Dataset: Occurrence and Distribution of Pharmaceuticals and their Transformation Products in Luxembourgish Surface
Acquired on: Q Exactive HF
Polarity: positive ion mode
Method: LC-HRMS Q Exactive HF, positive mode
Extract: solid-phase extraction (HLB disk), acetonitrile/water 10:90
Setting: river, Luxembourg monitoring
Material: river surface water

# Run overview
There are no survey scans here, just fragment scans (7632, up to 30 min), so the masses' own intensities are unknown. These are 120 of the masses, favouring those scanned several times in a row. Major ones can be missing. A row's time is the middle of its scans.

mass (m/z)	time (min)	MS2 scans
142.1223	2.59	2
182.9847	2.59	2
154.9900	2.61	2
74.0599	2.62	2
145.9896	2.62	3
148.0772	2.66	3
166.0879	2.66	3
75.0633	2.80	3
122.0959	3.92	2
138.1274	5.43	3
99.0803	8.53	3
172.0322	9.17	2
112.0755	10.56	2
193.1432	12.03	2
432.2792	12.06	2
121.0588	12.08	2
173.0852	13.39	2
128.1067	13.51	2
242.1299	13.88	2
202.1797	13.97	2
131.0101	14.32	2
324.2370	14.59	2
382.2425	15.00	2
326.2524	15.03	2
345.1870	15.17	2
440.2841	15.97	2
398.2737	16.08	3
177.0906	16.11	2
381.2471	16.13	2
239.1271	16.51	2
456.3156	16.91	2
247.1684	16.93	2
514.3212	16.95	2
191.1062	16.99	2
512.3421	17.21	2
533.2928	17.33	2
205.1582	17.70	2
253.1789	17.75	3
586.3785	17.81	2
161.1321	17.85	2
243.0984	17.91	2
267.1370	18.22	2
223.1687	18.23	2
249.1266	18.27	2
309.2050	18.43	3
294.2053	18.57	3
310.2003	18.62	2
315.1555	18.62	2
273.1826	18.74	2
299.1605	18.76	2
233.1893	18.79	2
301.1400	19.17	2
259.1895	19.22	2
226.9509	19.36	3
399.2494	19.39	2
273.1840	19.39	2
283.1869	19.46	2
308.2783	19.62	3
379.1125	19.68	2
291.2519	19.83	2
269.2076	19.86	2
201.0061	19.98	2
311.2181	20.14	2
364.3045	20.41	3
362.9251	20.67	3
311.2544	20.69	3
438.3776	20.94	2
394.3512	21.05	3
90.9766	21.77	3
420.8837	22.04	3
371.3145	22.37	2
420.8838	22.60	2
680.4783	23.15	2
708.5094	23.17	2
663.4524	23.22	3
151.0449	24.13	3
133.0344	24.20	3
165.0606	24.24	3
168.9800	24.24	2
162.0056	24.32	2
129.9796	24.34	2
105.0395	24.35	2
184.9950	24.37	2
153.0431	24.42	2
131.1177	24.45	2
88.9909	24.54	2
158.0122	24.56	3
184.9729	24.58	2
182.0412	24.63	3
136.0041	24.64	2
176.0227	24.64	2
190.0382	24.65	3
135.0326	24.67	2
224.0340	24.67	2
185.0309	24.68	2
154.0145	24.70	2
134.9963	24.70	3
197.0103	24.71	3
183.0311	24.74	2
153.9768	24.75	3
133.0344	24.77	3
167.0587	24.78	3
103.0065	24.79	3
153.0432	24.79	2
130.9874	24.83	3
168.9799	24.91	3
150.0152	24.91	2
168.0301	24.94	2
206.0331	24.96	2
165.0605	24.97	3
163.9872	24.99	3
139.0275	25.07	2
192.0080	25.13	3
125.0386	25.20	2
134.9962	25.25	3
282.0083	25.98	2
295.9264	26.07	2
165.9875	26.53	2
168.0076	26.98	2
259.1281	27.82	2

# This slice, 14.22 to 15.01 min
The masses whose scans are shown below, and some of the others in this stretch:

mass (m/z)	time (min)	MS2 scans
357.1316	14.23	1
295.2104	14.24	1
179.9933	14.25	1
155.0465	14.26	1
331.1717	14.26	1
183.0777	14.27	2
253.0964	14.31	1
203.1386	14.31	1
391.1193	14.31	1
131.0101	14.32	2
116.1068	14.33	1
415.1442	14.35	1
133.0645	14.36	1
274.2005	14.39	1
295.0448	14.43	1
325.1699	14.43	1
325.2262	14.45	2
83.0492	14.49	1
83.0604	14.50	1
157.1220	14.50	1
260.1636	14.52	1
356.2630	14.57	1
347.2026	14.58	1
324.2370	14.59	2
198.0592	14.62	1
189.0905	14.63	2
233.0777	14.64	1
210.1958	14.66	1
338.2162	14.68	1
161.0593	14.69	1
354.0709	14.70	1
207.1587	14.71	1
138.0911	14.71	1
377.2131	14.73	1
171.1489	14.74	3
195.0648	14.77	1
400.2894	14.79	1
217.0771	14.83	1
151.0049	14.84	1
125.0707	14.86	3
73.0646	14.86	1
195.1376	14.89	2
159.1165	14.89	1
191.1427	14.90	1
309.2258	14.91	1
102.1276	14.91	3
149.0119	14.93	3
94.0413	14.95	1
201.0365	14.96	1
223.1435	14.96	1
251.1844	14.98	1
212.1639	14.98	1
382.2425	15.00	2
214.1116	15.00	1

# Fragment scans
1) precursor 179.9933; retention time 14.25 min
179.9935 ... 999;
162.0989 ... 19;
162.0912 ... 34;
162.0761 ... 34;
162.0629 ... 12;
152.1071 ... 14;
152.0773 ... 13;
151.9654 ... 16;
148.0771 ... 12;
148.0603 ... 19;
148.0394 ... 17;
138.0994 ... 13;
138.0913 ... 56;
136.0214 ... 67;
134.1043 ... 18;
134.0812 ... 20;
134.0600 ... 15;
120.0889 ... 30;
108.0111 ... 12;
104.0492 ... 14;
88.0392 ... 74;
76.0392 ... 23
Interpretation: Composition C8H6NS2+; not identified further. This ion alone may not settle the call.

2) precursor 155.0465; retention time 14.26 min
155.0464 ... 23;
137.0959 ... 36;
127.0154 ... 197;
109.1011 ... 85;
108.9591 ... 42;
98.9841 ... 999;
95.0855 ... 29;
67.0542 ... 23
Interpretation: Tentatively Diethyl hydrogen phosphate, CCOP(=O)(O)OCC (C4H11O4P, [M+H]+). The call may need more than this one scan.
Assigned peaks:
- 98.9841 H4O4P+ loss of C4H8
- 127.0154 C2H8O4P+ loss of C2H4
- 155.0464 precursor
Candidates for C4H11O4P [M+H]+, with the chance of each:
- Diethyl hydrogen phosphate, CCOP(=O)(O)OCC (62%)
- not listed (38%)

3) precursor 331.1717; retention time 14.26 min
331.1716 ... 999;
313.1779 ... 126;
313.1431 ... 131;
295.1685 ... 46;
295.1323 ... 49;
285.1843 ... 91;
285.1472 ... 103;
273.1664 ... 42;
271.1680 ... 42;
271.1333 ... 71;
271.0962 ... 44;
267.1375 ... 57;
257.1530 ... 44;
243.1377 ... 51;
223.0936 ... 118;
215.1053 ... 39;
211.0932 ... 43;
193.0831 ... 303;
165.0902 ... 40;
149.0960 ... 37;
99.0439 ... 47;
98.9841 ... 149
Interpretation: Not annotated.

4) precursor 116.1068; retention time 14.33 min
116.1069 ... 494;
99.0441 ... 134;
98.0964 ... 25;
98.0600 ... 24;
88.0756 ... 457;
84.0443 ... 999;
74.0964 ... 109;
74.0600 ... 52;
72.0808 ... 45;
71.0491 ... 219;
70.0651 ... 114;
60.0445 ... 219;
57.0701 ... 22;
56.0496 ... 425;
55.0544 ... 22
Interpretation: Composition C6H14NO+; not identified further.
Assigned peaks:
- 56.0496 C3H6N+ loss of C3H8O
- 60.0445 C2H6NO+ loss of C4H8
- 70.0651 C4H8N+ loss of C2H6O
- 71.0491 C4H7O+ loss of C2H7N
- 72.0808 C4H10N+ loss of C2H4O
- 74.0600 C3H8NO+ loss of C3H6
- 74.0964 C4H12N+ loss of C2H2O
- 88.0756 C4H10NO+ loss of C2H4
- 116.1069 precursor

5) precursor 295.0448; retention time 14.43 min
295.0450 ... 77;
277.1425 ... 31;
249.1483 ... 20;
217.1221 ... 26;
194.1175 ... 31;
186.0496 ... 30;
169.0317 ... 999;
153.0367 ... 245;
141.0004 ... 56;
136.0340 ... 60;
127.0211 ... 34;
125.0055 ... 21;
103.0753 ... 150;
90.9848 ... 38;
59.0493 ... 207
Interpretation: Ion formula probably C14H15O3S2+.
Assigned peaks:
- 59.0493 C3H7O+
- 141.0004 C6H5O2S+
- 153.0367 C8H9OS+
- 169.0317 C8H9O2S+
- 295.0450 precursor
Candidates for C14H14O3S2 [M+H]+, with the chance of each:
- 2-(benzenesulfonyl)ethylsulfinylbenzene, O=S(CCS(=O)(=O)c1ccccc1)c1ccccc1 (12%)
- O=S(CCS(=O)c1ccccc1O)c1ccccc1 (in silico) (11%)
- not listed (77%)

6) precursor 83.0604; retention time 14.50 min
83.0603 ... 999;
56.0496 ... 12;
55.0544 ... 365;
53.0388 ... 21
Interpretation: C4H7N2+; most likely C4H6N2 as [M+H]+. No structure assigned.

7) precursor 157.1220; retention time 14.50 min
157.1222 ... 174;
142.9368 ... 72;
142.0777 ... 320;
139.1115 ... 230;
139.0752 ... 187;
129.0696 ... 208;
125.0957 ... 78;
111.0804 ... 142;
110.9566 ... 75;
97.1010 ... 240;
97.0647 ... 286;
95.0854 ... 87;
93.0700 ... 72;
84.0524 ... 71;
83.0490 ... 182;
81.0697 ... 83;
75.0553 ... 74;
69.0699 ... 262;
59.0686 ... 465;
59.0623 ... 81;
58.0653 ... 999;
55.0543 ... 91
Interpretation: C9H17O2+; most likely C9H16O2 as [M+H]+. No structure assigned.

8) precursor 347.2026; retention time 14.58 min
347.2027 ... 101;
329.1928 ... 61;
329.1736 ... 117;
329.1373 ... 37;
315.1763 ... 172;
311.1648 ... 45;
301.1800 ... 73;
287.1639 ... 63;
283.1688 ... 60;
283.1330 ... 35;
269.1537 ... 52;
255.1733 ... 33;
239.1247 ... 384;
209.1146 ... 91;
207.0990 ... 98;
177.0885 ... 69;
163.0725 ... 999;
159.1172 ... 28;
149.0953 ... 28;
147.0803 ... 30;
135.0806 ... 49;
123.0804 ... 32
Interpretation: Losses from the precursor: CH4O to 315.1763.

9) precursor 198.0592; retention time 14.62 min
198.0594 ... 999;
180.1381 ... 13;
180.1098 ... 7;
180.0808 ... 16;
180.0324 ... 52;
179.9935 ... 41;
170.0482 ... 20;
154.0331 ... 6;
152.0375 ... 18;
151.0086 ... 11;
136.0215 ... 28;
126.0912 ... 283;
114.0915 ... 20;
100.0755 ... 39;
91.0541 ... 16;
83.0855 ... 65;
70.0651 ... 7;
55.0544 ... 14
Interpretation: Ion formula probably C6H13FNO3S+. This scan alone may not settle the call.

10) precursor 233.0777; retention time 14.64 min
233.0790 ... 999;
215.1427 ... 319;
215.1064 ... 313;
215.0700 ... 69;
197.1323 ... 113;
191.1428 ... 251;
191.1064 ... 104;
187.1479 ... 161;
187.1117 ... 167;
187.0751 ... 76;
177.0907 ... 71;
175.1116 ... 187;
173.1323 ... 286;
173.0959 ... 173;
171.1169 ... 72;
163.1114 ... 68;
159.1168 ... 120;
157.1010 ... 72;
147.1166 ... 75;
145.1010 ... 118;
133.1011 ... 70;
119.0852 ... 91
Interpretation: C11H14NaO4+; most likely C11H14O4 as [M+Na]+. No structure assigned.

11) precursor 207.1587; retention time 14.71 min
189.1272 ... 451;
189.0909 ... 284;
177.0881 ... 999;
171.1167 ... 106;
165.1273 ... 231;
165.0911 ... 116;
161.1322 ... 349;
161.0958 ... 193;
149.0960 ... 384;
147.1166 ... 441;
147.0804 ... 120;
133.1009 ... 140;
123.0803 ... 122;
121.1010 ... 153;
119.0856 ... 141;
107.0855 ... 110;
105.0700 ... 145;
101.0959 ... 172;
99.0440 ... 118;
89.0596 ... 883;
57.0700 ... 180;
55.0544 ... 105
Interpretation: Composition C10H23O4+; not identified further. This scan alone may not settle the call.

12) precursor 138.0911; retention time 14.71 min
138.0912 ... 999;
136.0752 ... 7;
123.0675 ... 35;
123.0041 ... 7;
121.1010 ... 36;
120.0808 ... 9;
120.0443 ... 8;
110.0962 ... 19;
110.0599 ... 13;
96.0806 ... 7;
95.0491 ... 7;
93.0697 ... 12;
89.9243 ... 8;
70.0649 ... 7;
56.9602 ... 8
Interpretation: C8H12NO+; most likely C8H11NO as [M+H]+. No structure assigned.
Assigned peaks:
- 70.0649 C4H8N+ loss of C4H4O
- 93.0697 C7H9+ loss of CH3NO
- 95.0491 C6H7O+ loss of C2H5N
- 96.0806 C6H10N+ loss of C2H2O
- 110.0599 C6H8NO+ loss of C2H4
- 110.0962 C7H12N+ loss of CO
- 120.0808 C8H10N+ loss of H2O
- 123.0675 C7H9NO+•
- 138.0912 precursor

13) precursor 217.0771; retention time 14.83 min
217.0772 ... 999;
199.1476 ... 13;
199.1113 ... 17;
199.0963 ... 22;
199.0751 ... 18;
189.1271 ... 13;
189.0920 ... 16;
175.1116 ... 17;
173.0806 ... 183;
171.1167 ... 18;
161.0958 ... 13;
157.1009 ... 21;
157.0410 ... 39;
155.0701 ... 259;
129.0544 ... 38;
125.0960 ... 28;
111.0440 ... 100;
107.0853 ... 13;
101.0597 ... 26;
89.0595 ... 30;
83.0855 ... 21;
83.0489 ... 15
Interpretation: Ion formula probably C13H14OP+. This scan alone may not settle the call.

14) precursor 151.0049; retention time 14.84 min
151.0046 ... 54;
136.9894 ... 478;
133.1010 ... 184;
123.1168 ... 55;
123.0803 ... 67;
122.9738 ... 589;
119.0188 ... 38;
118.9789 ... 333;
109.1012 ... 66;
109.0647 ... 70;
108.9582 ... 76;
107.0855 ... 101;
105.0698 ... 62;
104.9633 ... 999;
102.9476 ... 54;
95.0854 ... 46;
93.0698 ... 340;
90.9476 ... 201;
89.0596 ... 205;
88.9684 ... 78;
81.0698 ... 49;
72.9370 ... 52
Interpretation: Likely inorganic or metal-containing ion.

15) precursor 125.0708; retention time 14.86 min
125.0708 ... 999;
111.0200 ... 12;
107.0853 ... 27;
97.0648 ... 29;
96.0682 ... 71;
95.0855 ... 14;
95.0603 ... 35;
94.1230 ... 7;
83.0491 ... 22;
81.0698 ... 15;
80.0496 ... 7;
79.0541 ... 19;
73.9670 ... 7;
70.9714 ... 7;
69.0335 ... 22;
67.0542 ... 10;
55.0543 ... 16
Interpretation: C6H9N2O+; most likely C6H8N2O as [M+H]+. No structure assigned.
Assigned peaks:
- 55.0543 C4H7+ loss of C2H2N2O
- 67.0542 C5H7+ loss of CH2N2O
- 69.0335 C4H5O+ loss of C2H4N2
- 80.0496 C5H6N+ loss of CH3NO
- 83.0491 C5H7O+ loss of CH2N2
- 95.0603 C5H7N2+ loss of CH2O
- 125.0708 precursor
Candidates for C6H8N2O [M+H]+, with the chance of each:
- Cn1cnc(CC=O)c1 (23%)
- 2-(3-methylimidazol-4-yl)acetaldehyde, Cn1cncc1CC=O (7%)
- not listed (70%)

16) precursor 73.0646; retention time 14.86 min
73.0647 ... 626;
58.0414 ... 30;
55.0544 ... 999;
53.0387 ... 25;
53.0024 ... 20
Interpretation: C4H9O+; most likely C4H8O as [M+H]+. No structure assigned. Likely class: Organooxygen compounds.
Assigned peaks:
- 55.0544 C4H7+ loss of H2O
- 73.0647 precursor
Candidates for C4H8O [M+H]+, with the chance of each:
- Butanone, CCC(C)=O (47%)
- 2-methylpropanal, CC(C)C=O (11%)
- not listed (42%)

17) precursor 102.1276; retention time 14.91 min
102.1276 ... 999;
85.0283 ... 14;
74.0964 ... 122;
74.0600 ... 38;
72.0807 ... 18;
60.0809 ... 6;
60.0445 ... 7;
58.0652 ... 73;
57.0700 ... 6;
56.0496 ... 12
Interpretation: [M+H]+ of C6H15N, probably Triethylamine, CCN(CC)CC. Likely class: Organonitrogen compounds.
Assigned peaks:
- 57.0700 C4H9+ loss of C2H7N
- 58.0652 C3H8N+ loss of C3H8
- 60.0809 C3H10N+ loss of C3H6
- 72.0807 C4H10N+ loss of C2H6
- 74.0964 C4H12N+ loss of C2H4
- 102.1276 precursor
Candidates for C6H15N [M+H]+, with the chance of each:
- Triethylamine, CCN(CC)CC (75%)
- not listed (25%)

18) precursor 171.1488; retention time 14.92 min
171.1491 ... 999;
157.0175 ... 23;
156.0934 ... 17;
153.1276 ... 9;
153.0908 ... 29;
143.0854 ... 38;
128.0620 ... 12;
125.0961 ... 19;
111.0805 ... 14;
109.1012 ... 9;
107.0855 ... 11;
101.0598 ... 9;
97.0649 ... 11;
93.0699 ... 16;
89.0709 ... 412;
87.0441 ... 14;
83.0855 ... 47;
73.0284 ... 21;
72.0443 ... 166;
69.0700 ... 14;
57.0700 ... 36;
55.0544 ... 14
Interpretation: C9H19N2O+; most likely C9H18N2O as [M+H]+. No structure assigned.
Assigned peaks:
- 57.0700 C4H9+
- 72.0443 C3H6NO+ loss of C6H13N
- 83.0855 C6H11+ loss of C3H8N2O
- 89.0709 C3H9N2O+ loss of C6H10
- 125.0961 C8H13O+ loss of CH6N2
- 171.1491 precursor
Candidates for C9H18N2O [M+H]+, with the chance of each:
- 3-Cyclohexyl-1,1-dimethylurea, CN(C)C(=O)NC1CCCCC1 (34%)
- not listed (66%)

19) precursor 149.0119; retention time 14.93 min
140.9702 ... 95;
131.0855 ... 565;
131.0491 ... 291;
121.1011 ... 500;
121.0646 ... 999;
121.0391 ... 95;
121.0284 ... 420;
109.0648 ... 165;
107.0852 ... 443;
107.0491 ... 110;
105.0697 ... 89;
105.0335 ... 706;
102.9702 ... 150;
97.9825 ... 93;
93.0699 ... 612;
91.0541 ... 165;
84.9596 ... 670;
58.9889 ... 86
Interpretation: Losses from the precursor: C2H6O to 102.9702.

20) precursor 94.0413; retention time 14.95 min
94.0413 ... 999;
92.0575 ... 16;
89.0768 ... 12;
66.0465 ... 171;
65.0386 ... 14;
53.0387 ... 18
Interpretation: Losses from the precursor: CO to 66.0465. By mass alone: 65.0386 C5H5+, 53.0387 C4H5+.

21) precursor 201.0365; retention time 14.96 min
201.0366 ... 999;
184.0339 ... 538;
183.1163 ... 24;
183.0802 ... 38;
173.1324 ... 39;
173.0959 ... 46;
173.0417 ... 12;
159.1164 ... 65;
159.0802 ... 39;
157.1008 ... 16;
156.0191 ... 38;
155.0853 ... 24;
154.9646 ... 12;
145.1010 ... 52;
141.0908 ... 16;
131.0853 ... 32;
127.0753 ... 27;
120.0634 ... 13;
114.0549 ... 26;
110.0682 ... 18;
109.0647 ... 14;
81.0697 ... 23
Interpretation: Candidate ion formulas, none certain: C12H9OS+, score 0.18.

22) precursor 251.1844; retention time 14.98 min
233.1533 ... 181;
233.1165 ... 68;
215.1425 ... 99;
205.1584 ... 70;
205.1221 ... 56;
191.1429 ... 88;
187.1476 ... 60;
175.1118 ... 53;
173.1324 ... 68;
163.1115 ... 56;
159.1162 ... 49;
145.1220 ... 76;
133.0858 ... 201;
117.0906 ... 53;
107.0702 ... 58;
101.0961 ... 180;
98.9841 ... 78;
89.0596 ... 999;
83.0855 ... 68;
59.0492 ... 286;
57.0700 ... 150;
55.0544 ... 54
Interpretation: Tentatively Tetraethyleneglycol monobutyl ether, CCCCOCCOCCOCCOCCO or a related isomer (C12H26O5, [M+H]+). Likely class: Organooxygen compounds.
Assigned peaks:
- 55.0544 C4H7+
- 57.0700 C4H9+
- 59.0492 C3H7O+
- 83.0855 C6H11+
- 89.0596 C4H9O2+
- 101.0961 C6H13O+
- 107.0702 C4H11O3+
- 117.0906 C6H13O2+
- 133.0858 C6H13O3+
- 145.1220 C8H17O2+
- 163.1115 C11H15O+
Candidates for C12H26O5 [M+H]+, with the chance of each:
- Tetraethyleneglycol monobutyl ether, CCCCOCCOCCOCCOCCO (33%)
- not listed (67%)

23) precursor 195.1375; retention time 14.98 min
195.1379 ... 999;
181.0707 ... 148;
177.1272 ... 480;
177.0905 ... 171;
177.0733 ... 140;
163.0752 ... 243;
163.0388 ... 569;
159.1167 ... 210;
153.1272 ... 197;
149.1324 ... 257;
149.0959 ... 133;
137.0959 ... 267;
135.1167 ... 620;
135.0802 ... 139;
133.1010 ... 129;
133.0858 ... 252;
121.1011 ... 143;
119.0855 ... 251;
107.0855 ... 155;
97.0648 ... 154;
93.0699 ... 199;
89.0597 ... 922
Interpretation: C12H19O2+; most likely C12H18O2 as [M+H]+. No structure assigned.
Assigned peaks:
- 93.0699 C7H9+
- 97.0648 C6H9O+ loss of C6H10O
- 107.0855 C8H11+ loss of C4H8O2
- 119.0855 C9H11+ loss of C3H8O2
- 121.1011 C9H13+ loss of C3H6O2
- 133.1010 C10H13+ loss of C2H6O2
- 135.0802 C9H11O+ loss of C3H8O
- 135.1167 C10H15+ loss of C2H4O2
- 137.0959 C9H13O+ loss of C3H6O
- 149.0959 C10H13O+ loss of C2H6O
- 149.1324 C11H17+ loss of CH2O2
- 153.1272 C10H17O+ loss of C2H2O
- 159.1167 C12H15+ loss of 2 H2O
- 177.1272 C12H17O+ loss of H2O
- 195.1379 precursor

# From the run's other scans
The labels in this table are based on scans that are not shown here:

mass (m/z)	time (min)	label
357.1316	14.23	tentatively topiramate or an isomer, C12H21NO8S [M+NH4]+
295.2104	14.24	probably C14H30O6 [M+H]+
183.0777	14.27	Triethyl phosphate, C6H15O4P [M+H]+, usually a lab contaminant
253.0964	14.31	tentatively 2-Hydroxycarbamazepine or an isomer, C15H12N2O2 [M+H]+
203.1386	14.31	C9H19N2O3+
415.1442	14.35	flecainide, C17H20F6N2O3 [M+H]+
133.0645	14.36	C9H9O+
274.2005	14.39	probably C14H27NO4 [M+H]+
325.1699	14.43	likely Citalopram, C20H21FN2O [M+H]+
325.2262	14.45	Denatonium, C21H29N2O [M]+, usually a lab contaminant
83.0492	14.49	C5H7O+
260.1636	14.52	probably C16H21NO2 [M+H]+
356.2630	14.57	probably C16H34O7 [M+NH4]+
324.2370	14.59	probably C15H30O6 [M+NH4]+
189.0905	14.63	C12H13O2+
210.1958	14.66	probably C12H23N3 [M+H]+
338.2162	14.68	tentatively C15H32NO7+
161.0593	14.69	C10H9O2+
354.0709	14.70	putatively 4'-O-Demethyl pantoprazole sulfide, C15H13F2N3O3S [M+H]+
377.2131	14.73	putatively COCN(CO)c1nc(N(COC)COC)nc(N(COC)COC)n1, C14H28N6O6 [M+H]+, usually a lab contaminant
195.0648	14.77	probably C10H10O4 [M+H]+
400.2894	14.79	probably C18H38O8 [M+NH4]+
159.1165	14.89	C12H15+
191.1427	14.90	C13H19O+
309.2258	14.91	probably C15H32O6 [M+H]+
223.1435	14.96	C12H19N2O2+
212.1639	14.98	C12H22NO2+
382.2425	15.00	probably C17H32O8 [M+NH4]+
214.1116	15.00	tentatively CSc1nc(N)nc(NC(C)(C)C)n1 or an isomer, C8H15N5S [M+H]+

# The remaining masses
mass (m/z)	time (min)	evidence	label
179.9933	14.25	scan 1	probably C8H6NS2+
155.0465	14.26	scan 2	tentatively Diethyl hydrogen phosphate, C4H11O4P [M+H]+, usually a lab contaminant
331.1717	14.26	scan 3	unassigned
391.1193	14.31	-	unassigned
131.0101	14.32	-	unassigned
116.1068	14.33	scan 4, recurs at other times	C6H14NO+ (perhaps background, or a peak's tail)
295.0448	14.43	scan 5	tentatively C14H15O3S2+
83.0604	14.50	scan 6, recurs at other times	probably C4H6N2 [M+H]+ (perhaps background, or a peak's tail)
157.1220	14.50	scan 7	probably C9H16O2 [M+H]+
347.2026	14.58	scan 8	unassigned
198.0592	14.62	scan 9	tentatively C6H13FNO3S+
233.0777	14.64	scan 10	probably C11H14O4 [M+Na]+
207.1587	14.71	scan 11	probably C10H23O4+
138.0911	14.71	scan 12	probably C8H11NO [M+H]+
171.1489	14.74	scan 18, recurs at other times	probably C9H18N2O [M+H]+ (perhaps background, or a peak's tail)
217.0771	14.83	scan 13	tentatively C13H14OP+
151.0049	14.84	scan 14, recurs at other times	probably an inorganic or metal-containing ion (perhaps background, or a peak's tail)
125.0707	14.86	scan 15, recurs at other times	probably C6H8N2O [M+H]+ (perhaps background, or a peak's tail)
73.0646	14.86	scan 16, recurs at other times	probably C4H8O [M+H]+ (perhaps background, or a peak's tail)
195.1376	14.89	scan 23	probably C12H18O2 [M+H]+
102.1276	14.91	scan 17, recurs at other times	likely Triethylamine, C6H15N [M+H]+, usually a lab contaminant (perhaps background, or a peak's tail)
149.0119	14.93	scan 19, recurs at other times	unassigned (perhaps background, or a peak's tail)
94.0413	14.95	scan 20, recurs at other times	unassigned (perhaps background, or a peak's tail)
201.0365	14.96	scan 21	unassigned
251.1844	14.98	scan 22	tentatively Tetraethyleneglycol monobutyl ether or an isomer, C12H26O5 [M+H]+, usually a lab contaminant